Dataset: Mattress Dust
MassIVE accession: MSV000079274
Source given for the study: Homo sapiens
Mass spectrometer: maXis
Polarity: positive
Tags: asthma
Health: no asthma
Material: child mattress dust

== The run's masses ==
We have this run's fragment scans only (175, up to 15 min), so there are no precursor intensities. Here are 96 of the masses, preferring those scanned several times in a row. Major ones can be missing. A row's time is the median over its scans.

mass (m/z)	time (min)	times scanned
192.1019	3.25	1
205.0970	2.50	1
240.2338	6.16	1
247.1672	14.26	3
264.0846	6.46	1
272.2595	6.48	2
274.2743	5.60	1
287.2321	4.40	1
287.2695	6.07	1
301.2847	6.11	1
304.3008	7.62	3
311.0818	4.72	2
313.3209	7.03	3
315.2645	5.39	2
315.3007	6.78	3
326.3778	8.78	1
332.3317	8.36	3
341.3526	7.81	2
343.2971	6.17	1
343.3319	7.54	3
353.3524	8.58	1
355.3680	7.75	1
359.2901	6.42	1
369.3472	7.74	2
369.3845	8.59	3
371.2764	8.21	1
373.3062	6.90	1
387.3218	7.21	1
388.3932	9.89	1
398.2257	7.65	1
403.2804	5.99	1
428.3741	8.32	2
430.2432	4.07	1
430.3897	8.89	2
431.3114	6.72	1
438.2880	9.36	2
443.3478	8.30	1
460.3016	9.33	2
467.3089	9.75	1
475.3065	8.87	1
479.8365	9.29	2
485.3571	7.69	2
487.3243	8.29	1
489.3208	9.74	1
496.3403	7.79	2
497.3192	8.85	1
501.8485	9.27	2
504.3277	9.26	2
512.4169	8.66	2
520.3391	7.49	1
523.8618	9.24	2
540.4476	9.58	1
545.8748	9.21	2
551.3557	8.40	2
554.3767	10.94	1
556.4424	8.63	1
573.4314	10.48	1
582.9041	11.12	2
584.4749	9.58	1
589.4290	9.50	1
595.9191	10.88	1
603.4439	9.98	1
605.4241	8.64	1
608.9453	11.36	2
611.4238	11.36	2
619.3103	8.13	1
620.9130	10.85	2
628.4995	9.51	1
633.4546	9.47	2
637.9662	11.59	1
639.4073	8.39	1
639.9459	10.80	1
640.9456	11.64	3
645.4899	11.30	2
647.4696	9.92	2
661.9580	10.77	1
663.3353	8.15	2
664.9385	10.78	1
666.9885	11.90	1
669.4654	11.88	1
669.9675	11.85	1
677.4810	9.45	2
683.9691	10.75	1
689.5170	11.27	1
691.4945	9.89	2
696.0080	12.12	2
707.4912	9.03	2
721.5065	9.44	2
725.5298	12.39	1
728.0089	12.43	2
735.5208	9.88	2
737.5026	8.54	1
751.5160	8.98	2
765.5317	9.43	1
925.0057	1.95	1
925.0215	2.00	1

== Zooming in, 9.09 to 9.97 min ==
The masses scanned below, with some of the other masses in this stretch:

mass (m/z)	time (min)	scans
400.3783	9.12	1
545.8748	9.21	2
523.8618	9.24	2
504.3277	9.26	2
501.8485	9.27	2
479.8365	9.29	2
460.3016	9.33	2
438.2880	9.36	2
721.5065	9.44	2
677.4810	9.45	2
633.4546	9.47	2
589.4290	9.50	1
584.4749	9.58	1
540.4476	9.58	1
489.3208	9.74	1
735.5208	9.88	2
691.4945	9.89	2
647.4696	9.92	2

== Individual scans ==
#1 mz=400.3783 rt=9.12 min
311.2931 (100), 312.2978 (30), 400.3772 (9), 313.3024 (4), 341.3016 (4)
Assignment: Tentatively 2-hydroxyethyl-dimethyl-(2-octadecanoyloxyethyl)azanium, CCCCCCCCCCCCCCCCCC(=O)OCC[N+](C)(C)CCO or a related isomer (C24H50NO3, [M]+). (p = 0.59).
Peak assignments:
- 400.3772 precursor
- 311.2931 C20H39O2+

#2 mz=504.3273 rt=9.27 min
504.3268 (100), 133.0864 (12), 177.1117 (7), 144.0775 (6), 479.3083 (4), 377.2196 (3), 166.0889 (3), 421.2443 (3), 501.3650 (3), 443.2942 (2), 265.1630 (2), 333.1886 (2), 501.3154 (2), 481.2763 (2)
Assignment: Ion formula probably C29H46NO6+. The call may need more than this one scan. (p = 0.61).
Peak assignments:
- 504.3268 precursor
- 265.1630 C12H25O6+

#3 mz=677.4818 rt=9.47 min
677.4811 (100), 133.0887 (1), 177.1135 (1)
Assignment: The ion is C34H70NaO11+. This ion alone may not settle the call.

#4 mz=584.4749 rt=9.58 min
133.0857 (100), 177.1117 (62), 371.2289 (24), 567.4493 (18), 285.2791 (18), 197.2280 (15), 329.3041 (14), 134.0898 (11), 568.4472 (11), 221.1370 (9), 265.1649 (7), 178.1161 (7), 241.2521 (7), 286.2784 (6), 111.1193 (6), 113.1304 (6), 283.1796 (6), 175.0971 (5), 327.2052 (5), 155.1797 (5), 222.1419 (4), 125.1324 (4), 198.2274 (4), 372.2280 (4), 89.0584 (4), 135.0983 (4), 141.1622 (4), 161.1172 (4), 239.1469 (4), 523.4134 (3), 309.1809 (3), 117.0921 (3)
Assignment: Tentatively CCCCCCCCCCCCCCOCCOCCOCCOCCOCCOCCOCCOCCO or a related isomer (C30H62O9, [M+NH4]+). (p = 0.52). Likely class: Organooxygen compounds.
Peak assignments:
- 568.4472 C29H62NO9+
- 567.4493 C30H63O9+
- 371.2289 C16H35O9+
- 285.2791 C18H37O2+
- 265.1649 C12H25O6+
- 241.2521 C16H33O+
- 221.1370 C10H21O5+
- 197.2280 C14H29+
- 177.1117 C8H17O4+
- 175.0971 C8H15O4+
- 155.1797 C11H23+
- 133.0857 C6H13O3+
- 125.1324 C9H17+
- 89.0584 C4H9O2+

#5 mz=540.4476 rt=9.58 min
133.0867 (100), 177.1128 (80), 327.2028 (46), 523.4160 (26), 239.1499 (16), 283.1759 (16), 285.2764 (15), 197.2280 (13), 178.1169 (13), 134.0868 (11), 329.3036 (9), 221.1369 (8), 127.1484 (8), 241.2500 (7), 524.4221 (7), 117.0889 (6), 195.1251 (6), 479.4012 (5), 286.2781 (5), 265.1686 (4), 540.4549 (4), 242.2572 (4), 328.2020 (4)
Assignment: C28H62NO8+; most likely C28H58O8 as [M+NH4]+. No structure assigned. This scan alone may not settle the call. (p = 0.85).
Peak assignments:
- 523.4160 C28H59O8+
- 327.2028 C14H31O8+
- 285.2764 C18H37O2+
- 283.1759 C12H27O7+
- 241.2500 C16H33O+
- 239.1499 C10H23O6+
- 197.2280 C14H29+
- 127.1484 C9H19+
Chance of each structure for C28H58O8 [M+NH4]+:
- 0.36 CCCCCCCCCCCCCCOCCOCCOCCOCCOCCOCCOCCO
- 0.64 none of these

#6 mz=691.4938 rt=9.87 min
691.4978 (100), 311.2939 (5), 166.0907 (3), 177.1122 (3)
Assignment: C35H72NaO11+; most likely C35H72O11 as [M+Na]+. No structure assigned. This scan alone may not settle the call. (p = 0.75).
Peak assignments:
- 691.4978 precursor
- 311.2939 C20H39O2+
- 177.1122 C8H17O4+
Chance of each structure for C35H72O11 [M+Na]+:
- 0.32 CCCCCCCCCCCCCCCOCCOCCOCCOCCOCCOCCOCCOCCOCCOCCO
- 0.06 CCCCCCCCCCCCCOCCOCCOCCOCCOCCOCCOCCOCCOCCOCCOCC
- 0.03 CCCCCCCCCCCCOCC(C)OCC(C)OCC(C)OCCOCCOCCOCCOCCOCCOCCO
- 0.59 none of these

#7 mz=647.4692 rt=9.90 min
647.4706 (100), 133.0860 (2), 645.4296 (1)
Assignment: C33H68NaO10+; most likely C33H68O10 as [M+Na]+. No structure assigned. This scan alone may not settle the call. (p = 0.72).
Peak assignments:
- 647.4706 precursor
- 133.0860 C6H13O3+
Chance of each structure for C33H68O10 [M+Na]+:
- 0.17 CCCCCCCCCCCCCCCOCCOCCOCCOCCOCCOCCOCCOCCOCCO
- 0.07 CCCCCCCCCCCCOCC(C)OCC(C)OCC(C)OCCOCCOCCOCCOCCOCCO
- 0.06 CCCCCCCCCCCCCOCCOCCOCCOCCOCCOCCOCCOCCOCCOCC
- 0.70 none of these

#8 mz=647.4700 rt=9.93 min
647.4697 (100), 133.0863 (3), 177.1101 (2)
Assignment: C33H68NaO10+; most likely C33H68O10 as [M+Na]+. No structure assigned. This scan alone may not settle the call. (p = 0.72).
Peak assignments:
- 647.4697 precursor
- 177.1101 C8H17O4+
- 133.0863 C6H13O3+
Chance of each structure for C33H68O10 [M+Na]+:
- 0.17 CCCCCCCCCCCCCCCOCCOCCOCCOCCOCCOCCOCCOCCOCCO
- 0.07 CCCCCCCCCCCCOCC(C)OCC(C)OCC(C)OCCOCCOCCOCCOCCOCCO
- 0.06 CCCCCCCCCCCCCOCCOCCOCCOCCOCCOCCOCCOCCOCCOCC
- 0.70 none of these

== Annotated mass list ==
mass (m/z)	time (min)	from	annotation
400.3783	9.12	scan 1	tentatively 2-hydroxyethyl-dimethyl-(2-octadecanoyloxyethyl)azanium or an isomer, C24H50NO3 [M]+, usually a lab contaminant
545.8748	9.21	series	probably an ethoxylated polymer, one of a series 44.026 Da apart in neutral mass
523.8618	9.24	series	probably an ethoxylated polymer, one of a series 44.026 Da apart in neutral mass
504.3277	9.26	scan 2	tentatively C29H46NO6+
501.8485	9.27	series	probably an ethoxylated polymer, one of a series 44.026 Da apart in neutral mass
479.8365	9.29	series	probably an ethoxylated polymer, one of a series 44.026 Da apart in neutral mass
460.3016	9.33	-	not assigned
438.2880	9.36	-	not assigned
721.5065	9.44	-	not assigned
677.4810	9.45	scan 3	probably C34H70NaO11+
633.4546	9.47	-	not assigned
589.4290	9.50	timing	probably [M+Na]+ of the molecule that gives 584.4749 (tentatively CCCCCCCCCCCCCCOCCOCCOCCOCCOCCOCCOCCOCCO or an isomer), usually a lab contaminant
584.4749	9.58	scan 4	tentatively CCCCCCCCCCCCCCOCCOCCOCCOCCOCCOCCOCCOCCO or an isomer, C30H62O9 [M+NH4]+, usually a lab contaminant
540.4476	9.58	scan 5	probably C28H58O8 [M+NH4]+
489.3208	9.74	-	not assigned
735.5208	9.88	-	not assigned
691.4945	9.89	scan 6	probably C35H72O11 [M+Na]+
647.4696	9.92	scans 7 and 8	probably C33H68O10 [M+Na]+

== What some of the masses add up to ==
- At 9.58 min, 2 masses probably come from one molecule, tentatively CCCCCCCCCCCCCCOCCOCCOCCOCCOCCOCCOCCOCCO or an isomer (C30H62O9), usually a lab contaminant: 584.4749 [M+NH4]+ and 589.4290 [M+Na]+.